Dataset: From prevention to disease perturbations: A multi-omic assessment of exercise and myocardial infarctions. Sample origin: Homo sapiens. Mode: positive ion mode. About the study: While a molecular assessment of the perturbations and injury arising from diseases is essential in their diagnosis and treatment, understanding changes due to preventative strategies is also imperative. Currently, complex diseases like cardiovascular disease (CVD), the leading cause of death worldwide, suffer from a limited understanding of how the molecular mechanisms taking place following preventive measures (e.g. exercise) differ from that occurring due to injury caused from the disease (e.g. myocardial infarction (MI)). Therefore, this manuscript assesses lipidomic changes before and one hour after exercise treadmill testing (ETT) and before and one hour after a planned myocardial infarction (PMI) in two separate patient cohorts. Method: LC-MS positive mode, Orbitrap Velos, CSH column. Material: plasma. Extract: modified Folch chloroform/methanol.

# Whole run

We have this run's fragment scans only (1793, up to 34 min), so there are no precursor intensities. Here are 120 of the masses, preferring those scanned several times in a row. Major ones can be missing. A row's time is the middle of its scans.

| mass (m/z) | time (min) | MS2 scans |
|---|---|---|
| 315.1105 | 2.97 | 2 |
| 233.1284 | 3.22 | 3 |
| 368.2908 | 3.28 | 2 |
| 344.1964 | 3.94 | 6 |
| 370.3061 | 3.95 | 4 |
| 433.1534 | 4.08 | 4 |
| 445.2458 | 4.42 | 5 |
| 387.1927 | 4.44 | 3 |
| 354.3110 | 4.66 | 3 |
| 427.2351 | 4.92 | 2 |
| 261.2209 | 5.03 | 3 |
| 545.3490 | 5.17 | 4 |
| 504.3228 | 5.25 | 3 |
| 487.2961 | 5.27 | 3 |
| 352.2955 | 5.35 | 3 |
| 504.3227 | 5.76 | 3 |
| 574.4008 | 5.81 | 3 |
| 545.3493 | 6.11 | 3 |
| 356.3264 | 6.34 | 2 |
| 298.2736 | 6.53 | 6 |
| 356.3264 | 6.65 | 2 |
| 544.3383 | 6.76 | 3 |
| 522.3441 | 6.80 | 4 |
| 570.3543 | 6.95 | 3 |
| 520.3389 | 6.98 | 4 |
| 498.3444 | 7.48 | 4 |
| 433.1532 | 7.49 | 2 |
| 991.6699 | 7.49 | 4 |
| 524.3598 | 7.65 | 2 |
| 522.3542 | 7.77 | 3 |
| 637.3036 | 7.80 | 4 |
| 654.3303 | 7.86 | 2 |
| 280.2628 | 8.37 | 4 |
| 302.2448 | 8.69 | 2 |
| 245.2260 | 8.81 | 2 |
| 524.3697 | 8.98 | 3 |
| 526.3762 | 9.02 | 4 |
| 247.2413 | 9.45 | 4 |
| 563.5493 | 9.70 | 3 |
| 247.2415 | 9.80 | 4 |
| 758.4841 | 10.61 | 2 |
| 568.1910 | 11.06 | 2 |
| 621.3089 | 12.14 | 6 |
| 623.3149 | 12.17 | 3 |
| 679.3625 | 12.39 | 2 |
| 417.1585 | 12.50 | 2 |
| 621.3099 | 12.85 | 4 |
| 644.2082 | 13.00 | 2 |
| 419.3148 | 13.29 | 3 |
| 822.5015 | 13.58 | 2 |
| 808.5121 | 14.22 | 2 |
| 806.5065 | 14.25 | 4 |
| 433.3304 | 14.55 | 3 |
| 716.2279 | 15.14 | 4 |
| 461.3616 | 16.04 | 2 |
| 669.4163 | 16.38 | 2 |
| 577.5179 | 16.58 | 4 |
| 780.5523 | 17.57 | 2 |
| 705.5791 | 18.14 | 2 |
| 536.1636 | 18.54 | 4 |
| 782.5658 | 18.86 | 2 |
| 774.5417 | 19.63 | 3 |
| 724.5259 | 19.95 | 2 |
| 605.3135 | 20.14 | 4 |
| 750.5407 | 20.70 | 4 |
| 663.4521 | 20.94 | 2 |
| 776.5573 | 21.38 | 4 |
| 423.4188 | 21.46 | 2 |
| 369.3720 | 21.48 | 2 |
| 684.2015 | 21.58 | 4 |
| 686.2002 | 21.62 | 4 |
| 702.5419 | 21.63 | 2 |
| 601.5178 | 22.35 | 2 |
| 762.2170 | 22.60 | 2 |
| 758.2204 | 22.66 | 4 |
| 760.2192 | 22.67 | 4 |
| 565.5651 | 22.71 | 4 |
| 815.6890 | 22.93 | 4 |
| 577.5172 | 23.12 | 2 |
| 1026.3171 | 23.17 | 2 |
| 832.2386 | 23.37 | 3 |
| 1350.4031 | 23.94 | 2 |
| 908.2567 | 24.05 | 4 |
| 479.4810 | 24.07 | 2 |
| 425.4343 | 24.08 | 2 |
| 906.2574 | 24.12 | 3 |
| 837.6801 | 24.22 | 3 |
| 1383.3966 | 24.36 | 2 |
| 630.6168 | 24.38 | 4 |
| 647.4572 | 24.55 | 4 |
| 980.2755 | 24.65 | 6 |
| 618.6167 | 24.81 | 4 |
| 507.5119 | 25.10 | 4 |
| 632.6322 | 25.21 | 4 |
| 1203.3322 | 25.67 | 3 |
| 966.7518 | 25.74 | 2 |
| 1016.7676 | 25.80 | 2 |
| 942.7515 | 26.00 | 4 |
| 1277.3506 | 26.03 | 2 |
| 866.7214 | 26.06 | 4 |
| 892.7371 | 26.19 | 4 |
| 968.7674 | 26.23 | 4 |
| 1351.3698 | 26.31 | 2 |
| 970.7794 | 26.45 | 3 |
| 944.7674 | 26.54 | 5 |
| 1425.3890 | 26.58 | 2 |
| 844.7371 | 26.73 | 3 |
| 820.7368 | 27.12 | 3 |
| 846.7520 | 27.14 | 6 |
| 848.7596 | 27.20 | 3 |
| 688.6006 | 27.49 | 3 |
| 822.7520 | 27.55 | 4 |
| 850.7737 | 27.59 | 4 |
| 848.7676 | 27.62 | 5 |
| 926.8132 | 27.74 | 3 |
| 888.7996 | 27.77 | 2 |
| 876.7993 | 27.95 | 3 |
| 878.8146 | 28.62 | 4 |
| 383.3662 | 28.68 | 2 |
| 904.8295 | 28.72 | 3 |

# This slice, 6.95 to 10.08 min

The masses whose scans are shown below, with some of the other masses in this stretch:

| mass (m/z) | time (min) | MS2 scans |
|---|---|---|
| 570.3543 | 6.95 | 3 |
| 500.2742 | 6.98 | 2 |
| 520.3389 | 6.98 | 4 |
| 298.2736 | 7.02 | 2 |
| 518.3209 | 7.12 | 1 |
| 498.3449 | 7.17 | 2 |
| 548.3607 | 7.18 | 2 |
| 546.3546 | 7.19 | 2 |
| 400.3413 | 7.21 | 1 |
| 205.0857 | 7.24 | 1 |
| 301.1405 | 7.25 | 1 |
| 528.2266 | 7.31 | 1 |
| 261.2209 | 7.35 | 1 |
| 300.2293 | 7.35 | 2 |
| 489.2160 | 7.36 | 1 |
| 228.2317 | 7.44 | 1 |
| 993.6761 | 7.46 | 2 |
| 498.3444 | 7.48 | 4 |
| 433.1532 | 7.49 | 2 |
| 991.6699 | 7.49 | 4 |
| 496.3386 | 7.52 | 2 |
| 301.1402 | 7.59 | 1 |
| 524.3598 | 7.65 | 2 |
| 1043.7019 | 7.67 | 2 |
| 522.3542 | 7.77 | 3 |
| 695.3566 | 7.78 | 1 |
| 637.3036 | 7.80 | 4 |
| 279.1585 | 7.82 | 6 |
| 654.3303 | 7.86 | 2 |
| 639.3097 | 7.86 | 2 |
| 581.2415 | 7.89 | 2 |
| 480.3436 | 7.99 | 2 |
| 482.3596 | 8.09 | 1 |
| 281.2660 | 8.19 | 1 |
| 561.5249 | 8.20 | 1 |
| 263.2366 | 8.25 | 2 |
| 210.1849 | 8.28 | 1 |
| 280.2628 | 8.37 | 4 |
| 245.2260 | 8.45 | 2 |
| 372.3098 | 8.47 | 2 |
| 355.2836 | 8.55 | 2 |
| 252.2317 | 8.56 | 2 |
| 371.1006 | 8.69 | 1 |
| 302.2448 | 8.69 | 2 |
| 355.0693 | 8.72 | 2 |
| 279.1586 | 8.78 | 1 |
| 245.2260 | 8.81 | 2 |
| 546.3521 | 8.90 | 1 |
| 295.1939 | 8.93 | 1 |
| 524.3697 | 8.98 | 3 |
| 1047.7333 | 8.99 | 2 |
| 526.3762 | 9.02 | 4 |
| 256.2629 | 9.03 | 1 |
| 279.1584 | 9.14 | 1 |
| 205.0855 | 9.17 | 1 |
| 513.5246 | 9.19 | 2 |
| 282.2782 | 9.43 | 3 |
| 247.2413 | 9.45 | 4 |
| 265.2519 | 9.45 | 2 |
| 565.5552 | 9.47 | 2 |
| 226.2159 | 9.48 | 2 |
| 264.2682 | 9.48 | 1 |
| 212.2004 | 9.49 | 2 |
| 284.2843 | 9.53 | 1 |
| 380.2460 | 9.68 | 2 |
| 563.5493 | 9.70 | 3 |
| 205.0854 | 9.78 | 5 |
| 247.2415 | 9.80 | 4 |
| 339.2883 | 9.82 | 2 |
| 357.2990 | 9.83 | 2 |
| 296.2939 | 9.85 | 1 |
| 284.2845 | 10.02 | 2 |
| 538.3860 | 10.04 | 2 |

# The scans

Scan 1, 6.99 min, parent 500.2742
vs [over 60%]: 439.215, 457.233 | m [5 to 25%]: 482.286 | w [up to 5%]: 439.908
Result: Ion formula C23H44NNaO7P+; adduct and structure open. A better scan would help confirm this. Some main peaks are unassigned, so the spectrum may be mixed.

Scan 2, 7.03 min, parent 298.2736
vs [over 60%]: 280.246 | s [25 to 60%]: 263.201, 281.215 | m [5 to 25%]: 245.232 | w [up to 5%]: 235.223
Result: Ion formula C18H36NO2+; adduct and structure open. A better scan would help confirm this. Some main peaks are unassigned, so the spectrum may be mixed.

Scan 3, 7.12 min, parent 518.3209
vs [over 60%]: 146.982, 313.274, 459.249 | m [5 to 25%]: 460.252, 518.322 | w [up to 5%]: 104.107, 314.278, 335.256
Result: A weak lead: LPC 16:0, C24H50NO7P, [M+Na]+. Estimated probability 0.64.
Peak assignments: 518.322: C24H50NNaO7P+ (precursor); 459.249: C21H41NaO7P+ (C3H9N lost); 313.274: C19H37O3+; 146.982: C2H5NaO4P+

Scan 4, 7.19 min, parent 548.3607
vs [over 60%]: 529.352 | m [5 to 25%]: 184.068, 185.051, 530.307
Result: Ion formula probably C28H53NO7P+. What was isolated is the M+2 isotope of that ion. Estimated probability 0.57.

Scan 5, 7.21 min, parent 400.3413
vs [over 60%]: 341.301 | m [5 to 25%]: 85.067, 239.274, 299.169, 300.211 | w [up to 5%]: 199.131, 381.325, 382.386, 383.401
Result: Ion formula probably C23H46NO4+. A better scan would help confirm this. Some main peaks are unassigned, so the spectrum may be mixed.

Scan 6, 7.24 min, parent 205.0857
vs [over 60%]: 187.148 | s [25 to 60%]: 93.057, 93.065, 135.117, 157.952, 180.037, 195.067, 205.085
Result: Ion formula probably C12H13O3+. A better scan would help confirm this.

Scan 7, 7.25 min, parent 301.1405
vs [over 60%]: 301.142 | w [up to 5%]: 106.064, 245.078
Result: Ion formula C16H22NaO4+; adduct and structure open. A better scan would help confirm this.

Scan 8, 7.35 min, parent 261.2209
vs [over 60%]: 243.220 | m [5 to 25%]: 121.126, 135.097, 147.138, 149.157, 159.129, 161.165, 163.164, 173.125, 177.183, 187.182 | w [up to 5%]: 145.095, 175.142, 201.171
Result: Not annotated.

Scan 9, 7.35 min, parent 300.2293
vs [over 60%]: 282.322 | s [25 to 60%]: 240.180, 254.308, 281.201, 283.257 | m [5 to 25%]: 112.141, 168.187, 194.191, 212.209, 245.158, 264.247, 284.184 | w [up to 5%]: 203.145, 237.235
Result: Ion formula C18H31NNaO+; adduct and structure open. Another ion of the same compound would help confirm this.

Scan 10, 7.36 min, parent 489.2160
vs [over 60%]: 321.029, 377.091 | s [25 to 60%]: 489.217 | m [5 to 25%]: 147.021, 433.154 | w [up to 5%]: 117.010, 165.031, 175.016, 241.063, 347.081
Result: Formula candidates: C23H39O7P2+, score 0.15. Neutral losses: C4H8 to 433.154.

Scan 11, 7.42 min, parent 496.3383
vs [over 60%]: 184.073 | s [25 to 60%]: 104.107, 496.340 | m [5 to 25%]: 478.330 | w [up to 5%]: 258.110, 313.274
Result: lysophosphatidylcholine; LPC 16:0; C24H50NO7P; [M+H]+.
Peak assignments: 496.340: C24H51NO7P+ (precursor); 478.330: C24H49NO6P+ (H2O lost); 313.274: C19H37O3+; 184.073: C5H15NO4P+; 104.107: C5H14NO+

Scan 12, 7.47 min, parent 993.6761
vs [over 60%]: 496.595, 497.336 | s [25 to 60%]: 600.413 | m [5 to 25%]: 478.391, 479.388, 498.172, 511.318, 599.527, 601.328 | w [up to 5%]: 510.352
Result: Ion formula probably C48H101N2O14P2+. What was isolated is the M+2 isotope of that ion.

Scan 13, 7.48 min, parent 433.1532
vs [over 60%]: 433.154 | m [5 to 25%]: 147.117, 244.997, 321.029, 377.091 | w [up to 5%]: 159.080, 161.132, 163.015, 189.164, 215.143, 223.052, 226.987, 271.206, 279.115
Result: Formula candidates: C19H31O7P2+, score 0.42; C24H27NaO4P+, score 0.09. Neutral losses: C4H8 to 377.091. Fragments with one fitting formula: 161.132 C12H17+, 147.117 C11H15+.

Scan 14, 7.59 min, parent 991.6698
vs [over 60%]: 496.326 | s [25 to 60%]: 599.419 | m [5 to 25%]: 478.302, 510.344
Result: Comes out with scan 11, and together they fit one molecule, C24H50NO7P, as [M+H]+ there and [2M+H]+ here. So this ion is probably C48H101N2O14P2+.
Peak assignments: 599.419: C30H65O7P2+; 478.302: C23H44NO9+

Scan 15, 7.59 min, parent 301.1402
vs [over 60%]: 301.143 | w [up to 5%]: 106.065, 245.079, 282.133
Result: Ion formula C16H22NaO4+; adduct and structure open. Another ion of the same compound would help confirm this.

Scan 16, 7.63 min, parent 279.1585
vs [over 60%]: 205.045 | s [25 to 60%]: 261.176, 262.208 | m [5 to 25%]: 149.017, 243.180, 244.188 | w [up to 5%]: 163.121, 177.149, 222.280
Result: Ion formula C16H23O4+; adduct and structure open. A better scan would help confirm this. Some main peaks are unassigned, so the spectrum may be mixed.

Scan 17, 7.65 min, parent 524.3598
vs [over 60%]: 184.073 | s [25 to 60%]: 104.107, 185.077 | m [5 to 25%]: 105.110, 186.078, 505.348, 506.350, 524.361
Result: Ion formula probably C26H53NO7P+. What was isolated is the M+2 isotope of that ion. Estimated probability 0.78.

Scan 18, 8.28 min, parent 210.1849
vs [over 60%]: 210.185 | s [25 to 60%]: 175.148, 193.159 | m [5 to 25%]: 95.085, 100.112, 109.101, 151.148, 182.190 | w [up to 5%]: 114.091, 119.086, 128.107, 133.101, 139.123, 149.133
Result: A weak lead: FA 13:2 amide, C13H23NO, [M+H]+. Estimated probability 0.65.
Peak assignments: 210.185: C13H24NO+ (precursor); 193.159: C13H21O+ (NH3 lost); 182.190: C12H24N+ (CO lost); 175.148: C13H19+ (H2O + NH3 lost); 151.148: C11H19+ (C2H5NO lost); 149.133: C11H17+ (C2H7NO lost); 133.101: C10H13+; 128.107: C7H14NO+ (C6H10 lost); 114.091: C6H12NO+ (C7H12 lost); 109.101: C8H13+; 100.112: C6H14N+; 95.085: C7H11+

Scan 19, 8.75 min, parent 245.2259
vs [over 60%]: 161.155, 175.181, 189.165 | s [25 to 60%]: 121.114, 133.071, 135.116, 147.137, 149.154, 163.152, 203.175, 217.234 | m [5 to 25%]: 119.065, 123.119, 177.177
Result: Ion formula probably C18H29+. May be an in-source fragment. Some main peaks are unassigned, so the spectrum may be mixed.

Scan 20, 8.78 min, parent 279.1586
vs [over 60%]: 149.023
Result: Likely formula C16H22O4 ([M+H]+, ion C16H23O4+). Estimated probability 0.92. Likely class: Benzene and substituted derivatives. A better scan would help confirm this.
Peak assignments: 149.023: C8H5O3+

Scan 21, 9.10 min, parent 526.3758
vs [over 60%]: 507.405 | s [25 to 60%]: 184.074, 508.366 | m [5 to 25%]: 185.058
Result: Ion formula probably C26H55NO7P+. What was isolated is the M+2 isotope of that ion.

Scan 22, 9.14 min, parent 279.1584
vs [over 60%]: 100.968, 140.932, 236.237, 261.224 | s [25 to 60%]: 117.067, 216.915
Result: Ion formula C16H23O4+; adduct and structure open. A better scan would help confirm this.

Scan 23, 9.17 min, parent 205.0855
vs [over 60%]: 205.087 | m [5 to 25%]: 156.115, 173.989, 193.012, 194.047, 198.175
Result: Ion formula probably C12H13O3+.

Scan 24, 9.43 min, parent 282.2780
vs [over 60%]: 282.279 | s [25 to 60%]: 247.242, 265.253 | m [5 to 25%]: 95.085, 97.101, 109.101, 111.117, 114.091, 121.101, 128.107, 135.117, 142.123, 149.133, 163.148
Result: A weak lead: FA 18:1 amide, C18H35NO, [M+H]+. Estimated probability 0.61.
Peak assignments: 282.279: C18H36NO+ (precursor); 265.253: C18H33O+ (NH3 lost); 247.242: C18H31+ (H2O + NH3 lost); 149.133: C11H17+; 142.123: C8H16NO+; 135.117: C10H15+; 128.107: C7H14NO+; 121.101: C9H13+; 114.091: C6H12NO+; 111.117: C8H15+; 109.101: C8H13+; 97.101: C7H13+; 95.085: C7H11+

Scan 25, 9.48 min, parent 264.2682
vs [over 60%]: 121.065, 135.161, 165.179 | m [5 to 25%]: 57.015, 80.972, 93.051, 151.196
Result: Ion formula probably C18H34N+. A better scan would help confirm this.

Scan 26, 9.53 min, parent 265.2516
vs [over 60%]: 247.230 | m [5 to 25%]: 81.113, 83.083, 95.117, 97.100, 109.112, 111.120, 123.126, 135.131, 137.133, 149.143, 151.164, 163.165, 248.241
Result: Ion formula probably C18H33O+. A better scan would help confirm this. Some main peaks are unassigned, so the spectrum may be mixed.

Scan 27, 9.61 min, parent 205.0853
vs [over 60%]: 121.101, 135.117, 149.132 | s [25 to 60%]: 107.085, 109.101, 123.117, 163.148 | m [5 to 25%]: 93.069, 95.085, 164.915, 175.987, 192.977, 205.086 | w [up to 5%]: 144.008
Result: Ion formula C12H13O3+; adduct and structure open.

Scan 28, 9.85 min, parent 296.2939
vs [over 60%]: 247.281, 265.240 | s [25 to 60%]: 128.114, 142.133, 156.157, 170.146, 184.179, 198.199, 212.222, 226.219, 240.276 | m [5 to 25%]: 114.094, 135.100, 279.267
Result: Ion formula probably C19H38NO+. A better scan would help confirm this. Some main peaks are unassigned, so the spectrum may be mixed.

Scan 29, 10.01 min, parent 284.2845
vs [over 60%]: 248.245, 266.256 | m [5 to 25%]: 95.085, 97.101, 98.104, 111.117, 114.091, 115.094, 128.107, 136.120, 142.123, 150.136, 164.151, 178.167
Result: No confident match or formula.

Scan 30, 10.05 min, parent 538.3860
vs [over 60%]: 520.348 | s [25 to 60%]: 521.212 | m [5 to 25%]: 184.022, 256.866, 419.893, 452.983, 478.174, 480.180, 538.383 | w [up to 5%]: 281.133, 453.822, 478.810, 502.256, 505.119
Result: Ion formula C27H57NO7P+; adduct and structure open. A better scan would help confirm this.

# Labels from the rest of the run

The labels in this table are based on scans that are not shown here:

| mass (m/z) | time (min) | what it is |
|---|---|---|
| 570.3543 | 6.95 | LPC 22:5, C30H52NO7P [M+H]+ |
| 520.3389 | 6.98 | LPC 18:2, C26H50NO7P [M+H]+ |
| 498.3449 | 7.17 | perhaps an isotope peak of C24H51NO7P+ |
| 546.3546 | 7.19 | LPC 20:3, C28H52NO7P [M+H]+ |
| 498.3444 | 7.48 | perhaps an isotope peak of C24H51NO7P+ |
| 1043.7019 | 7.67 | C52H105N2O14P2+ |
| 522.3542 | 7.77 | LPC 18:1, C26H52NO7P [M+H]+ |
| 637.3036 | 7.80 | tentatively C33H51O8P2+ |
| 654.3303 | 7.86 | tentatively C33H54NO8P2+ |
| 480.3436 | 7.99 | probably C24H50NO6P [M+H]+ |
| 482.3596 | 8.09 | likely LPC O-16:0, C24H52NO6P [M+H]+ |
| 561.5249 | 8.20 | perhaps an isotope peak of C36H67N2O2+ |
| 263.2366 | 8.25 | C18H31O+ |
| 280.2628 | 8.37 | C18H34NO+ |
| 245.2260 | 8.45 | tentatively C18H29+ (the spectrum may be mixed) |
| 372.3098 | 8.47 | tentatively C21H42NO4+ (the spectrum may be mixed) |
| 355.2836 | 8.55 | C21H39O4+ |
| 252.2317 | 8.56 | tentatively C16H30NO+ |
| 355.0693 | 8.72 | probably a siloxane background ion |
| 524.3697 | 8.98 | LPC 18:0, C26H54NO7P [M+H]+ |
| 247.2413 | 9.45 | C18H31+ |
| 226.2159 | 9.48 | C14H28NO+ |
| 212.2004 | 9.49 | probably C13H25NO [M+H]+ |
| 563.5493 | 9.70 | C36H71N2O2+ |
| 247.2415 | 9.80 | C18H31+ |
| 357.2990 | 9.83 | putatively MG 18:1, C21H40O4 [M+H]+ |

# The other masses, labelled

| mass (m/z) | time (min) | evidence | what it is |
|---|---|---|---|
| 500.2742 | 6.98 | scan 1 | probably C23H44NNaO7P+ (the spectrum may be mixed) |
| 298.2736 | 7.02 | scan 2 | probably C18H36NO2+ (the spectrum may be mixed) |
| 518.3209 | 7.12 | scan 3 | tentatively LPC 16:0, C24H50NO7P [M+Na]+ |
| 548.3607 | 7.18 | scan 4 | perhaps an isotope peak of C28H53NO7P+ |
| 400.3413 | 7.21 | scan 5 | tentatively C23H46NO4+ (the spectrum may be mixed) |
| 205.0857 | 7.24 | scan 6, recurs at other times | tentatively C12H13O3+ (perhaps background, or a peak's tail) |
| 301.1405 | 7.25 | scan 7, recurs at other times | probably C16H22NaO4+ (perhaps background, or a peak's tail) |
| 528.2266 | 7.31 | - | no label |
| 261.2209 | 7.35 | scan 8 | no label |
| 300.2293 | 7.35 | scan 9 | probably C18H31NNaO+ |
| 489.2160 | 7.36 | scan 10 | no label |
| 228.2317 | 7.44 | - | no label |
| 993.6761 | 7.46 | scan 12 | perhaps an isotope peak of C48H101N2O14P2+ |
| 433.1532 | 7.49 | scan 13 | no label |
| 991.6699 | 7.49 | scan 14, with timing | probably [2M+H]+ of the molecule that gives 496.3386 (LPC 16:0) |
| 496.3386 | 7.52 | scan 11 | LPC 16:0, C24H50NO7P [M+H]+ |
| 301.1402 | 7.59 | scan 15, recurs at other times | probably C16H22NaO4+ (perhaps background, or a peak's tail) |
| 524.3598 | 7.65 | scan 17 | perhaps an isotope peak of C26H53NO7P+ |
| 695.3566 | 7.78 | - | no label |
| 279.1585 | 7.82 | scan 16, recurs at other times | probably C16H23O4+ (the spectrum may be mixed) (perhaps background, or a peak's tail) |
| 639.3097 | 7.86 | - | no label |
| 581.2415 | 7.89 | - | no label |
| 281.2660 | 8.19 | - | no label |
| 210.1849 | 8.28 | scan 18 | tentatively FA 13:2 amide, C13H23NO [M+H]+ |
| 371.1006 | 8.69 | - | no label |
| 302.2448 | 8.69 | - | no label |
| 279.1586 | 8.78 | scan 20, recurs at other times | probably C16H22O4 [M+H]+ (perhaps background, or a peak's tail) |
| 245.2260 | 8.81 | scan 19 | tentatively C18H29+ (the spectrum may be mixed) |
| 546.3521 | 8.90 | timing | probably [M+Na]+ of the molecule that gives 524.3697 (LPC 18:0) |
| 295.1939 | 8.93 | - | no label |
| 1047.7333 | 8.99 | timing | probably [2M+H]+ of the molecule that gives 524.3697 (LPC 18:0) |
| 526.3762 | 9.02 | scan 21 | perhaps an isotope peak of C26H55NO7P+ |
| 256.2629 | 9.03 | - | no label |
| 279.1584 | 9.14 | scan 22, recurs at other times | probably C16H23O4+ (perhaps background, or a peak's tail) |
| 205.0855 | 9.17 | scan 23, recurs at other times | tentatively C12H13O3+ (perhaps background, or a peak's tail) |
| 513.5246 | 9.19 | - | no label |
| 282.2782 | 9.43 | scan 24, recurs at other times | tentatively FA 18:1 amide, C18H35NO [M+H]+, usually a lab contaminant (perhaps background, or a peak's tail) |
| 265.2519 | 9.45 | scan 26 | tentatively C18H33O+ (the spectrum may be mixed) |
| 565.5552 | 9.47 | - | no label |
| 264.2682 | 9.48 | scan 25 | tentatively C18H34N+ |
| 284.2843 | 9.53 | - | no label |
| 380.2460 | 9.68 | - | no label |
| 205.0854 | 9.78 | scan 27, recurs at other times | probably C12H13O3+ (perhaps background, or a peak's tail) |
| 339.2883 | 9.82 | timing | probably [M+H-H2O]+ of the molecule that gives 357.2990 (putatively MG 18:1) |
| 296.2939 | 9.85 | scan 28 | tentatively C19H38NO+ (the spectrum may be mixed) |
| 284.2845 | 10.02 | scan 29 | no label |
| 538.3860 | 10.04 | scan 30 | probably C27H57NO7P+ |

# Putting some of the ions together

- At 7.52 min, 2 masses probably come from one molecule, LPC 16:0 (C24H50NO7P): 496.3386 [M+H]+ and 991.6699 [2M+H]+.
- At 8.98 min, 3 masses probably come from one molecule, LPC 18:0 (C26H54NO7P): 524.3697 [M+H]+, 546.3521 [M+Na]+ and 1047.7333 [2M+H]+.
- At 9.83 min, 2 masses probably come from one molecule, putatively MG 18:1 (C21H40O4): 357.2990 [M+H]+ and 339.2883 [M+H-H2O]+.